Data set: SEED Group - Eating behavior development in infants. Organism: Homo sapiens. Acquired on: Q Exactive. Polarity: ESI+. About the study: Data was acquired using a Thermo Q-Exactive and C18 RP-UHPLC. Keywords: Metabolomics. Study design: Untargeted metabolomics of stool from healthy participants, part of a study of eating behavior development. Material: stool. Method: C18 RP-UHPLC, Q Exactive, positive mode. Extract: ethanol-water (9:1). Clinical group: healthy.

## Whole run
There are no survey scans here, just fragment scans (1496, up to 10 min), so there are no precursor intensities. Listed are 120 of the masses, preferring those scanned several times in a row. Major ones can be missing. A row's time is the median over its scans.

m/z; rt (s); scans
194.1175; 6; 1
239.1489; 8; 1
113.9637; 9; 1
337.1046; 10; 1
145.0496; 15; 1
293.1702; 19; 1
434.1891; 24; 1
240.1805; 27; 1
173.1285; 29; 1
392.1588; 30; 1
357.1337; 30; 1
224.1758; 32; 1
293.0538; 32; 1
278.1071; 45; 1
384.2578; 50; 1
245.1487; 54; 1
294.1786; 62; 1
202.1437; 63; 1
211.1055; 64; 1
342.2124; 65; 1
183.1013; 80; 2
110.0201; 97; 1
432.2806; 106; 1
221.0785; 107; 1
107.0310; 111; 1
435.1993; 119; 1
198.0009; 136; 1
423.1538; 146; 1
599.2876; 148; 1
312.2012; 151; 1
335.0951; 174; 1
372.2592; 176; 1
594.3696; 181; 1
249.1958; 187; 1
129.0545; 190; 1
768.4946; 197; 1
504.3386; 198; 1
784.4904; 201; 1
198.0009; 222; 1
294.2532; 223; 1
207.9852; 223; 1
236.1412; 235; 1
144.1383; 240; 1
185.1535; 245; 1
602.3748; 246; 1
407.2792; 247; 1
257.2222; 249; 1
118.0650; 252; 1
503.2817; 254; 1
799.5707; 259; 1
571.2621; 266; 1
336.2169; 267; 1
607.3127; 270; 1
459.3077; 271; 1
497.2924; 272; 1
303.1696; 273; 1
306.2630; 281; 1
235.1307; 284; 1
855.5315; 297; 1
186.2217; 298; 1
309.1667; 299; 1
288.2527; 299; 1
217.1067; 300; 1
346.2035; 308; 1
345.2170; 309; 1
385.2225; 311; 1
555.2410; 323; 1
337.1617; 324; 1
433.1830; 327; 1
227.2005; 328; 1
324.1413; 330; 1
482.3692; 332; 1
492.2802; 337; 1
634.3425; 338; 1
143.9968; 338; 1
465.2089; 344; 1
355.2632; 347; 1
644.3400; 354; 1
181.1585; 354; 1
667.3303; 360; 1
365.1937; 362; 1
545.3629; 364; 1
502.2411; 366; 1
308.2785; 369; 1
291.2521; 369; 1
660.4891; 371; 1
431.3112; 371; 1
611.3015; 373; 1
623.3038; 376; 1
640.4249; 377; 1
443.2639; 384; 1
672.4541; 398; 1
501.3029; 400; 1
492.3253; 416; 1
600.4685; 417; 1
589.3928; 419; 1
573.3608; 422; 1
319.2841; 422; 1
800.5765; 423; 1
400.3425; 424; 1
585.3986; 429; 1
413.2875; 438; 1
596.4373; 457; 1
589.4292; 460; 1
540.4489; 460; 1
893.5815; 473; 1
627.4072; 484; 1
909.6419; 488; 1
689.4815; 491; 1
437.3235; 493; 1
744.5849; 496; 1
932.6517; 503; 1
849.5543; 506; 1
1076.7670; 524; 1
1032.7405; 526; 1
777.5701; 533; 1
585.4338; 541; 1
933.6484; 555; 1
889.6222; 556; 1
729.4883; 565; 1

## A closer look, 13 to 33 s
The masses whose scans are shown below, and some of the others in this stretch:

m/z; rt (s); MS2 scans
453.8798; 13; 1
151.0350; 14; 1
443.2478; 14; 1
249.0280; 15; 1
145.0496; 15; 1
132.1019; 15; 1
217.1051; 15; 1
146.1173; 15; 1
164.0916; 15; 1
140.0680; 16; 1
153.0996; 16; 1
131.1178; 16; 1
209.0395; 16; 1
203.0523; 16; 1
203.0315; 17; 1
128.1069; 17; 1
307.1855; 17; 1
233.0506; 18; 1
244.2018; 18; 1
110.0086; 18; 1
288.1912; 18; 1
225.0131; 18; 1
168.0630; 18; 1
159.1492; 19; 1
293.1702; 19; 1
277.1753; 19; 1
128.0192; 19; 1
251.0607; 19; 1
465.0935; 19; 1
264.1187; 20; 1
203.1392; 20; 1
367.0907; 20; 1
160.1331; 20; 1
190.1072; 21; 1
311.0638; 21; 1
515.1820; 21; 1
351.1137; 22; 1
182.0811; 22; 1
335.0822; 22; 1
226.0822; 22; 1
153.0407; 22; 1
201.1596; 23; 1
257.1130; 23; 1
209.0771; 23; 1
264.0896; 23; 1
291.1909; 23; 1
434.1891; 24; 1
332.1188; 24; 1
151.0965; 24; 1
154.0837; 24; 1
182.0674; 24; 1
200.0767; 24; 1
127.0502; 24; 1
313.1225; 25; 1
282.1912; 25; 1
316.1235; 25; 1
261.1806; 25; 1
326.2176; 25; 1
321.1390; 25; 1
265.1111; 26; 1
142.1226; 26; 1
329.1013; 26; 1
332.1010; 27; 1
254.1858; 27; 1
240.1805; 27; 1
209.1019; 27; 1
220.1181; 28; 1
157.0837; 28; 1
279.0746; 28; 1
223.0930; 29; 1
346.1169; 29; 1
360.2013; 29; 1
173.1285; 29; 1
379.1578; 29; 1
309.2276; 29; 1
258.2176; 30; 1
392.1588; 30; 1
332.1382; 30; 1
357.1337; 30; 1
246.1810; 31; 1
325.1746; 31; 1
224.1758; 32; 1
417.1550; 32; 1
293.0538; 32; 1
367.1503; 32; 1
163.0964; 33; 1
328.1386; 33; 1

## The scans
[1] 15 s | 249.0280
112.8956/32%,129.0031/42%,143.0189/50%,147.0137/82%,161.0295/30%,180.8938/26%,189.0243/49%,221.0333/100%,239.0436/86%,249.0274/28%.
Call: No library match. No confident formula. Losses from the precursor: CO to 221.0333.

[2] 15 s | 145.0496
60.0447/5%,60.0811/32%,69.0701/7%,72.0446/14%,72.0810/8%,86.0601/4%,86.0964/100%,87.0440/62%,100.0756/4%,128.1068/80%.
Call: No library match. No confident formula. By mass alone: 87.0440 C4H7O2+, 72.0446 C3H6NO+, 69.0701 C5H9+.

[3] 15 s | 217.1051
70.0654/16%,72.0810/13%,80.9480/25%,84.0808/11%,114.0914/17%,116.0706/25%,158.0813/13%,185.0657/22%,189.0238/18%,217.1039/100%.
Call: Reads as inorganic or metal-containing ion. A better scan would help confirm this. Estimated probability 0.78.

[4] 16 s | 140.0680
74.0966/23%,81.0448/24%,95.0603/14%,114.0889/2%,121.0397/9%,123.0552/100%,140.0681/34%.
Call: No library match. No confident formula. By mass alone: 95.0603 C5H7N2+, 81.0448 C4H5N2+.

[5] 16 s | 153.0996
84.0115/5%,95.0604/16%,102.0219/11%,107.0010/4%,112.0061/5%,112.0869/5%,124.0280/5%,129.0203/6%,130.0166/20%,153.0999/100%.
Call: Composition C6H14N2NaO+; not identified further. Another ion of the same compound would help confirm this.

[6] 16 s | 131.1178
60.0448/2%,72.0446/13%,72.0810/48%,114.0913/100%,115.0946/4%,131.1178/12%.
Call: [M+H]+ of N-acetylputrescine (C6H14N2O); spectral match. CC(=O)NCCCCN.
Assigned peaks: 60.0448 C2H6NO+ loss of C4H9N; 72.0446 C3H6NO+ loss of C3H9N; 72.0810 C4H10N+ loss of C2H5NO; 114.0913 C6H12NO+ loss of NH3; 131.1178 C6H15N2O+ (precursor)

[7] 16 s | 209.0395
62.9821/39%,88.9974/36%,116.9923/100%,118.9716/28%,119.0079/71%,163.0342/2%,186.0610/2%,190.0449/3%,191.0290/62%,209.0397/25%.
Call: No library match. Tentative formulas, best first: C7H14O3PS+ 0.26. Losses from the precursor: H2O to 191.0290, C6H10O4 to 62.9821.

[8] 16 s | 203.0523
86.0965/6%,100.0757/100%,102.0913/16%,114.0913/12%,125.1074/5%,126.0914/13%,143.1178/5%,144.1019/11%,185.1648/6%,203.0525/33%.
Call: Best ion formula, uncertain: C6H12NaO6+. Much of the strong signal is not assigned to this ion.

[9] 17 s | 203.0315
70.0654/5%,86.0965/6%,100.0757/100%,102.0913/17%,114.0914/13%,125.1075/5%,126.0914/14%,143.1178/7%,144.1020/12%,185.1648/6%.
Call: Best ion formula, uncertain: C6H12KO5+. Another ion of the same compound would help confirm this. Much of the strong signal is not assigned to this ion.

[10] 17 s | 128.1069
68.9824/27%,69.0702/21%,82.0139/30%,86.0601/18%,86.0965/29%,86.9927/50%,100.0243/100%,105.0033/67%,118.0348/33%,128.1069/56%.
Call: Best ion formula, uncertain: C7H14NO+. Much of the strong signal is not assigned to this ion.

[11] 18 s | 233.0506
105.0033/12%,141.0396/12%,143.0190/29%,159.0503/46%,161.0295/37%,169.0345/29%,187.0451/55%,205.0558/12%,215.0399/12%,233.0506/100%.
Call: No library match. No confident formula. Losses from the precursor: CO to 205.0558, CH2O2 to 187.0451, CH2O2 + H2O to 169.0345, C2H2O3 to 159.0503.

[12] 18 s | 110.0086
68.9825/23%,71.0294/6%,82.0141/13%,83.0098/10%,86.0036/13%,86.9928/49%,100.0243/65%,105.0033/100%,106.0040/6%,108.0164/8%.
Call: Reads as magnesium adduct ion (MgC3H4NO2+). Estimated probability 0.96.

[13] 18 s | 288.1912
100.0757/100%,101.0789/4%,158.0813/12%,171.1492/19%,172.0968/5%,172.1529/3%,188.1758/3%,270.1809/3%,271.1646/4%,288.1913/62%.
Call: Likely N1-acetyl,N8-succinylspermidine, CC(=O)NCCCNCCCCNC(=O)CCC(=O)O (C13H25N3O4, [M+H]+). Estimated probability 0.73.
Assigned peaks: 100.0757 C5H10NO+ loss of C8H16N2O3; 158.0813 C7H12NO3+ loss of C6H14N2O; 171.1492 C9H19N2O+ loss of C4H7NO3; 172.0968 C8H14NO3+ loss of C5H12N2O; 288.1913 C13H26N3O4+ (precursor)
Candidates for C13H25N3O4 [M+H]+, with the chance of each: N1-acetyl,N8-succinylspermidine, CC(=O)NCCCNCCCCNC(=O)CCC(=O)O 0.73; N1-succinyl,N8-acetylspermidine, CC(=O)NCCCCNCCCNC(=O)CCC(=O)O 0.06; other 0.21

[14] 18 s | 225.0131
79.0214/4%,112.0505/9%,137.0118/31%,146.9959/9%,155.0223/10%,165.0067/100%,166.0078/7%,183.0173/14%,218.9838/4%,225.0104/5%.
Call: Best ion formula, uncertain: C4H11NaO7P+. A better scan would help confirm this. Much of the strong signal is not assigned to this ion.

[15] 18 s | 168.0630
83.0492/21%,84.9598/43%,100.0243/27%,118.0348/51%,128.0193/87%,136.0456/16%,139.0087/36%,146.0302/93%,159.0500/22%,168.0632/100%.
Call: Best ion formula, uncertain: C6H11NNaO3+. A better scan would help confirm this. Much of the strong signal is not assigned to this ion.

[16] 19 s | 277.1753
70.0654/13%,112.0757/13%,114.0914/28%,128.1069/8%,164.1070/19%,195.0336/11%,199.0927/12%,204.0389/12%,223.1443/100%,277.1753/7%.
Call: Best ion formula, uncertain: C12H25N2O5+. Estimated probability 0.51.
Assigned peaks: 70.0654 C4H8N+; 112.0757 C6H10NO+ loss of C6H15NO4; 114.0914 C6H12NO+ loss of C6H13NO4; 128.1069 C7H14NO+ loss of C5H11NO4; 164.1070 C10H14NO+; 223.1443 C12H19N2O2+ loss of 3 H2O; 277.1753 C12H25N2O5+ (precursor)

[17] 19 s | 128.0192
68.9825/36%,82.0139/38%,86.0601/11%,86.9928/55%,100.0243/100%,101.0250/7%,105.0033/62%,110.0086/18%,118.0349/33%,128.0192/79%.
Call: Reads as magnesium adduct ion (MgC3H6NO3+). Estimated probability 0.73.

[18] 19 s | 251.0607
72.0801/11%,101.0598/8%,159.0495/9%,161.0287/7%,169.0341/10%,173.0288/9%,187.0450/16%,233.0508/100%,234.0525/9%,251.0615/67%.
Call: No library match. No confident formula. Losses from the precursor: H2O to 233.0508, CH2O2 + H2O to 187.0450.

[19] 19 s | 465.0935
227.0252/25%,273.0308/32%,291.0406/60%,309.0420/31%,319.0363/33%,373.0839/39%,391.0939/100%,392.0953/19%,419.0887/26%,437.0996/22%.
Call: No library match. Tentative formulas, best first: C18H22N2NaO9S+ 0.33. Losses from the precursor: CO to 437.0996, CH2O2 to 419.0887, C2H2O3 to 391.0939, C6H10O4 to 319.0363.

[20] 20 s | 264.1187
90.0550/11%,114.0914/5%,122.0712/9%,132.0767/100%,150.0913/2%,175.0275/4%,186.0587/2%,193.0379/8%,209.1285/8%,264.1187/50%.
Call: [M+H]+ of C9H17N3O6; best candidate, uncertain: Creatine riboside, CN(CC(=O)O)C(N)=NC1OC(CO)C(O)C1O. Estimated probability 0.67.
Assigned peaks: 90.0550 C3H8NO2+ loss of C6H10N2O4; 114.0914 C6H12NO+ loss of C3H6N2O5; 122.0712 C6H8N3+; 132.0767 C4H10N3O2+ loss of C5H8O4; 264.1187 C9H18N3O6+ (precursor)
Candidates for C9H17N3O6 [M+H]+, with the chance of each: Creatine riboside, CN(CC(=O)O)C(N)=NC1OC(CO)C(O)C1O 0.67; other 0.33

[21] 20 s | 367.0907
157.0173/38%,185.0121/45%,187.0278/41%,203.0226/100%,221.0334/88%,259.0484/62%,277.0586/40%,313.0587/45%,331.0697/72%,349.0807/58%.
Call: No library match. No confident formula. Losses from the precursor: H2O to 349.0807, 2 H2O to 331.0697, 3 H2O to 313.0587, C6H10O4 to 221.0334.

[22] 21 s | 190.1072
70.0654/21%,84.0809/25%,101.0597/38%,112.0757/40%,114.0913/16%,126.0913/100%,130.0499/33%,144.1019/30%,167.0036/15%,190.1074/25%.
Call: Composition C8H16NO4+; not identified further. A better scan would help confirm this. Estimated probability 0.98.
Assigned peaks: 70.0654 C4H8N+ loss of C4H8O4; 84.0809 C5H10N+ loss of C3H6O4; 101.0597 C5H9O2+ loss of C3H7NO2; 112.0757 C6H10NO+ loss of C2H6O3; 114.0913 C6H12NO+ loss of C2H4O3; 126.0913 C7H12NO+ loss of CH2O2 + H2O; 130.0499 C5H8NO3+ loss of C3H8O; 144.1019 C7H14NO2+ loss of CH2O2; 190.1074 C8H16NO4+ (precursor)

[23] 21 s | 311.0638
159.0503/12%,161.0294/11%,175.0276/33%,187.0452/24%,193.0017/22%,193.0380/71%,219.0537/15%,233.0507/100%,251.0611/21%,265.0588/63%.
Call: Best ion formula, uncertain: C11H16KN2O6+. Another ion of the same compound would help confirm this. Estimated probability 0.52.
Assigned peaks: 175.0276 C7H8KN2O+ loss of C4H8O5; 193.0017 C6H6KN2O3+ loss of C5H10O3; 193.0380 C7H10KN2O2+ loss of C4H6O4; 219.0537 C9H12KN2O2+ loss of C2H4O4; 265.0588 C10H14KN2O4+ loss of CH2O2

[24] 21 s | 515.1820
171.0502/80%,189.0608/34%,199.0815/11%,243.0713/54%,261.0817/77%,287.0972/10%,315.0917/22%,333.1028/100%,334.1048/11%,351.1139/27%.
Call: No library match. Tentative formulas, best first: C24H32N2NaO7S+ 0.15; C19H36N2O10PS+ 0.12.

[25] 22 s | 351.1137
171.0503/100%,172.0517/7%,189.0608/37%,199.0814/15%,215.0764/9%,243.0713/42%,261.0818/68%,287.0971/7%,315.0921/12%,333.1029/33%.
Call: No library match. No confident formula. Losses from the precursor: H2O to 333.1029, 2 H2O to 315.0921, C6H10O5 to 189.0608, C6H12O6 to 171.0503.

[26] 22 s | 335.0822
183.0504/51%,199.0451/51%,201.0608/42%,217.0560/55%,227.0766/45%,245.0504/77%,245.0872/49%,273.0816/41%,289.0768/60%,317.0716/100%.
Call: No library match. No confident formula. Losses from the precursor: H2O to 317.0716, CH2O2 to 289.0768.

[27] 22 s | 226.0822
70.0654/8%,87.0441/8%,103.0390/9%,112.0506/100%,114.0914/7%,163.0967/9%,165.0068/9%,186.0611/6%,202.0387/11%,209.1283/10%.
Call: Best ion formula, uncertain: C9H12N3O4+. Estimated probability 0.83.
Assigned peaks: 70.0654 C4H8N+ loss of C5H4N2O4; 87.0441 C4H7O2+ loss of C5H5N3O2; 103.0390 C4H7O3+ loss of C5H5N3O; 112.0506 C4H6N3O+ loss of C5H6O3; 114.0914 C6H12NO+ loss of C3N2O3
Candidates for C9H11N3O4 [M+H]+, with the chance of each: Nc1ccn(C2OC3COC2C3O)c(=O)n1 0.09; 3'-deoxy-3',4'-didehydro-cytidine, Nc1ccn(C2OC(CO)=CC2O)c(=O)n1 0.04; other 0.87

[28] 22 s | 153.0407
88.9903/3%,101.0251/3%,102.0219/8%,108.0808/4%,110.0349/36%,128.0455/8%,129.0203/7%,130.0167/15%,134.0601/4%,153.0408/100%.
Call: C5H5N4O2+; most likely C5H4N4O2 as [M+H]+. No structure assigned.

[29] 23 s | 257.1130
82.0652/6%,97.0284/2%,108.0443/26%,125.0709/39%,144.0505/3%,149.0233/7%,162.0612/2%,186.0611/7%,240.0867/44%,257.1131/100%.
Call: [M+H]+ of C11H16N2O5; best candidate, uncertain: 1-(beta-Ribofuranosyl)-1,4-dihydronicotinamide, NC(=O)C1=CN(C2OC(CO)C(O)C2O)C=CC1. Estimated probability 0.56.
Assigned peaks: 82.0652 C5H8N+ loss of C6H9NO5; 97.0284 C5H5O2+ loss of C6H12N2O3; 108.0443 C6H6NO+ loss of C5H11NO4; 125.0709 C6H9N2O+ loss of C5H8O4; 149.0233 C8H5O3+; 240.0867 C11H14NO5+ loss of NH3; 257.1131 C11H17N2O5+ (precursor)
Candidates for C11H16N2O5 [M+H]+, with the chance of each: 1-(beta-Ribofuranosyl)-1,4-dihydronicotinamide, NC(=O)C1=CN(C2OC(CO)C(O)C2O)C=CC1 0.56; NC(=O)C1=CN(C2(O)COC(CO)C2O)C=CC1 0.03; other 0.41

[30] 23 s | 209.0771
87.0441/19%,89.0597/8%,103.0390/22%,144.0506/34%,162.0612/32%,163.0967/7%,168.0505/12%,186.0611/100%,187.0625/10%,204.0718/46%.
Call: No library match. No confident formula. By mass alone: 103.0390 C4H7O3+, 89.0597 C4H9O2+, 87.0441 C4H7O2+.

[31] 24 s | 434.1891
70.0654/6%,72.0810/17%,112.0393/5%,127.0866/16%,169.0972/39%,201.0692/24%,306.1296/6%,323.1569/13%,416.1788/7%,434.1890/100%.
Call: C17H32N5O4S2+; most likely C17H31N5O4S2 as [M+H]+. No structure assigned. Estimated probability 0.87.
Assigned peaks: 70.0654 C4H8N+; 72.0810 C4H10N+; 112.0393 C5H6NO2+; 127.0866 C6H11N2O+; 169.0972 C8H13N2O2+; 306.1296 C12H24N3O2S2+ loss of C5H8N2O2; 323.1569 C12H27N4O2S2+ loss of C5H5NO2; 416.1788 C17H30N5O3S2+ loss of H2O; 434.1890 C17H32N5O4S2+ (precursor)

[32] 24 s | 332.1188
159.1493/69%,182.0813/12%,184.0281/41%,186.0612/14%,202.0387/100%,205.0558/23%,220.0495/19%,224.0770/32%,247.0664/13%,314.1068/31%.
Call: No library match. Tentative formulas, best first: C14H23ClN3O2S+ 0.26. Losses from the precursor: C6H10O4 to 186.0612.

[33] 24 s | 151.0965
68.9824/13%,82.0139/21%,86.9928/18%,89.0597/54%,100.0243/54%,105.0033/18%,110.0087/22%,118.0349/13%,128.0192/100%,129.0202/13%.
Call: Composition C6H15O4+; not identified further. Much of the strong signal is not assigned to this ion.

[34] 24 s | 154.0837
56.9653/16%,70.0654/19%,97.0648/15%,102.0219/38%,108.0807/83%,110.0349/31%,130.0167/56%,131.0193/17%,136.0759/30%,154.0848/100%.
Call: Composition C6H13NNaO2+; not identified further. Another ion of the same compound would help confirm this.

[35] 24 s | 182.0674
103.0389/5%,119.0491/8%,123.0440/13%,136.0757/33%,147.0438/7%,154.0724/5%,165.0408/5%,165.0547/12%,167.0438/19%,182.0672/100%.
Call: C6H8N5O2+; most likely C6H7N5O2 as [M+H]+. No structure assigned.

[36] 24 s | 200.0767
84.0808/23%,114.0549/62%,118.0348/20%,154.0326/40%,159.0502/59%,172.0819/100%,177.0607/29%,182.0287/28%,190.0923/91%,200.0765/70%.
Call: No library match. No confident formula. Losses from the precursor: CO to 172.0819.

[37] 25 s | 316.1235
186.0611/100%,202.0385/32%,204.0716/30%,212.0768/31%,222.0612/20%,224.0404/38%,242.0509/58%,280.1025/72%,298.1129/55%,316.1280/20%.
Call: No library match. No confident formula. Losses from the precursor: H2O to 298.1129, 2 H2O to 280.1025.

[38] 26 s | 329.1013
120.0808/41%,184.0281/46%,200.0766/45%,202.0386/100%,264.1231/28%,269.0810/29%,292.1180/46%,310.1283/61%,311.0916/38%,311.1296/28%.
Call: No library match. No confident formula. Losses from the precursor: H2O to 311.0916, C2H4O2 to 269.0810. By mass alone: 120.0808 C8H10N+.

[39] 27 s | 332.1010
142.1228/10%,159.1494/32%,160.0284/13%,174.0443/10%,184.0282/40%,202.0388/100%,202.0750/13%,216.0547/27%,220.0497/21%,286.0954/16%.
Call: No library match. Tentative formulas, best first: C13H19ClN3O5+ 0.20. Losses from the precursor: CH2O2 to 286.0954. By mass alone: 142.1228 C8H16NO+.

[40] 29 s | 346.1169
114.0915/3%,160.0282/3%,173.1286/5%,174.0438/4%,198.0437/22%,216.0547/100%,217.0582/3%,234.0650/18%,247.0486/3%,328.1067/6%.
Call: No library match. Tentative formulas, best first: C11H26NO7P2+ 0.51. Top candidate: [M+H]+ of C11H25NO7P2. Assuming C11H26NO7P2+: assigned product ions: 328.1067 C11H24NO6P2+, 234.0650 C5H18NO5P2+, 216.0547 C5H16NO4P2+, 198.0437 C5H14NO3P2+.

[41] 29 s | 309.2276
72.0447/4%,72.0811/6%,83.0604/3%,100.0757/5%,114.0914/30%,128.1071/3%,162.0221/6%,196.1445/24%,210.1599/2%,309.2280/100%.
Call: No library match. Tentative formulas, best first: C16H29N4O2+ 0.11. By mass alone: 128.1071 C7H14NO+, 114.0914 C6H12NO+, 100.0757 C5H10NO+, 83.0604 C4H7N2+, 72.0811 C4H10N+, 72.0447 C3H6NO+.

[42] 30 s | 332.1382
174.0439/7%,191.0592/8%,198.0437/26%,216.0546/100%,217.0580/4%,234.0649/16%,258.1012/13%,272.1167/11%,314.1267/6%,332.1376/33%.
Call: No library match. No confident formula. Losses from the precursor: C2H4O2 to 272.1167.

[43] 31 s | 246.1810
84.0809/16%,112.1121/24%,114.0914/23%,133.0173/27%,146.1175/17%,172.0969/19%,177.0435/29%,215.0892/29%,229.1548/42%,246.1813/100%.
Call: Best ion formula, uncertain: C11H24N3O3+. Estimated probability 0.59.
Assigned peaks: 84.0809 C5H10N+ loss of C6H14N2O3; 112.1121 C7H14N+ loss of C4H10N2O3; 114.0914 C6H12NO+ loss of C5H12N2O2; 146.1175 C7H16NO2+ loss of C4H8N2O; 172.0969 C8H14NO3+ loss of C3H10N2; 229.1548 C11H21N2O3+ loss of NH3; 246.1813 C11H24N3O3+ (precursor)
Candidates for C11H23N3O3 [M+H]+, with the chance of each: N8-succinylspermidine, NCCCNCCCCNC(=O)CCC(=O)O 0.20; other 0.80

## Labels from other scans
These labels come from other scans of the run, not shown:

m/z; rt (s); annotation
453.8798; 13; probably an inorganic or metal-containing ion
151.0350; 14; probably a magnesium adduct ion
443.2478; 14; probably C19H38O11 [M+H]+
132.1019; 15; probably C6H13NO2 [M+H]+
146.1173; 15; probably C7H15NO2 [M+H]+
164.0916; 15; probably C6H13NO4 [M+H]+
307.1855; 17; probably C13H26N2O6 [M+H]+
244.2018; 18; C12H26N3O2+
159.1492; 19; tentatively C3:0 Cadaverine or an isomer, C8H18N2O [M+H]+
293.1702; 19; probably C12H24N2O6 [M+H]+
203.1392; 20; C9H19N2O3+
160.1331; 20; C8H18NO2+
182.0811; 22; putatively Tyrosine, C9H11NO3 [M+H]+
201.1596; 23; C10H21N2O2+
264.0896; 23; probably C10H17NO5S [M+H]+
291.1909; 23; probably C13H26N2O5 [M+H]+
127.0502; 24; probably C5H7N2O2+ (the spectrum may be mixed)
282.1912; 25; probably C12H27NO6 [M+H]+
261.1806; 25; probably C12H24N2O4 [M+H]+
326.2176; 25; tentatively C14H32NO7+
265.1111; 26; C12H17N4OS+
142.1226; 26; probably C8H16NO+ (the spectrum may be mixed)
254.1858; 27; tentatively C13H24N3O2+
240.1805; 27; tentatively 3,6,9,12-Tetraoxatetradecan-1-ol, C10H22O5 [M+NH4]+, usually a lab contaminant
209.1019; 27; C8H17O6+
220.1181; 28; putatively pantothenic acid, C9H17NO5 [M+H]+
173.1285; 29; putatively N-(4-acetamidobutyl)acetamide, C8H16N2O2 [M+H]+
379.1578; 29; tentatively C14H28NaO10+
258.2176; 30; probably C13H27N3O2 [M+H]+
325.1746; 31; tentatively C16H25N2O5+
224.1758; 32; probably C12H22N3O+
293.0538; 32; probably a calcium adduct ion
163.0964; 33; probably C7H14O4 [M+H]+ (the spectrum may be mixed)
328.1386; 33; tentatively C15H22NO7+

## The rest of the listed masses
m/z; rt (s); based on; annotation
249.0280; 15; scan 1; unknown
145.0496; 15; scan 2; unknown
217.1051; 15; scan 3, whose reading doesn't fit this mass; unknown
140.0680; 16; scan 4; unknown
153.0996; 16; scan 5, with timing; probably [M+Na]+ of the molecule that gives 131.1178 (putatively N-acetylputrescine)
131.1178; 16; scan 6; putatively N-acetylputrescine, C6H14N2O [M+H]+
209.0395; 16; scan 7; unknown
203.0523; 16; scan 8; tentatively C6H12NaO6+ (the spectrum may be mixed)
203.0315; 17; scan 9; tentatively C6H12KO5+ (the spectrum may be mixed)
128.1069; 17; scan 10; tentatively C7H14NO+ (the spectrum may be mixed)
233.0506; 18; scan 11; unknown
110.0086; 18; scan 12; probably a magnesium adduct ion
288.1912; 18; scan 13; likely N1-acetyl,N8-succinylspermidine, C13H25N3O4 [M+H]+
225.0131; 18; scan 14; tentatively C4H11NaO7P+ (the spectrum may be mixed)
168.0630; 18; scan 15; tentatively C6H11NNaO3+ (the spectrum may be mixed)
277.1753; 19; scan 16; tentatively C12H25N2O5+
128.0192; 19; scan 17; probably a magnesium adduct ion
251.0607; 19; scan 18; unknown
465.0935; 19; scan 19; unknown
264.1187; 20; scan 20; tentatively Creatine riboside, C9H17N3O6 [M+H]+
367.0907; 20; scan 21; unknown
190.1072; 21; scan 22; probably C8H16NO4+
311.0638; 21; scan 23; tentatively C11H16KN2O6+
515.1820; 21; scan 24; unknown
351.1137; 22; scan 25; unknown
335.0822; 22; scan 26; unknown
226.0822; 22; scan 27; tentatively C9H12N3O4+
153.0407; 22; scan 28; probably C5H4N4O2 [M+H]+
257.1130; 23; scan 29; tentatively 1-(beta-Ribofuranosyl)-1,4-dihydronicotinamide, C11H16N2O5 [M+H]+
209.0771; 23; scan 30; unknown
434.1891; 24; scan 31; probably C17H31N5O4S2 [M+H]+
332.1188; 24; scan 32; unknown
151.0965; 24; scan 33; probably C6H15O4+ (the spectrum may be mixed)
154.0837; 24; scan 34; probably C6H13NNaO2+
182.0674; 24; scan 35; probably C6H7N5O2 [M+H]+
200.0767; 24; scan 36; unknown
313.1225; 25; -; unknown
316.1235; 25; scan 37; unknown
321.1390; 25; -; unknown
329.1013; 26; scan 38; unknown
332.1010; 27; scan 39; unknown
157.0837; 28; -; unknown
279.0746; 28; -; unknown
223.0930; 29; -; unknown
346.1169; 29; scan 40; unknown
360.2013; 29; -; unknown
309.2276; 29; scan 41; unknown
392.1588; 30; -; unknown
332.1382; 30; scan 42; unknown
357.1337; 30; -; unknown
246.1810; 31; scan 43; tentatively C11H24N3O3+
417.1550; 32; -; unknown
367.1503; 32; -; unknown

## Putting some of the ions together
- At 16 s, 2 masses probably come from one molecule, putatively N-acetylputrescine (C6H14N2O): 131.1178 [M+H]+ and 153.0996 [M+Na]+.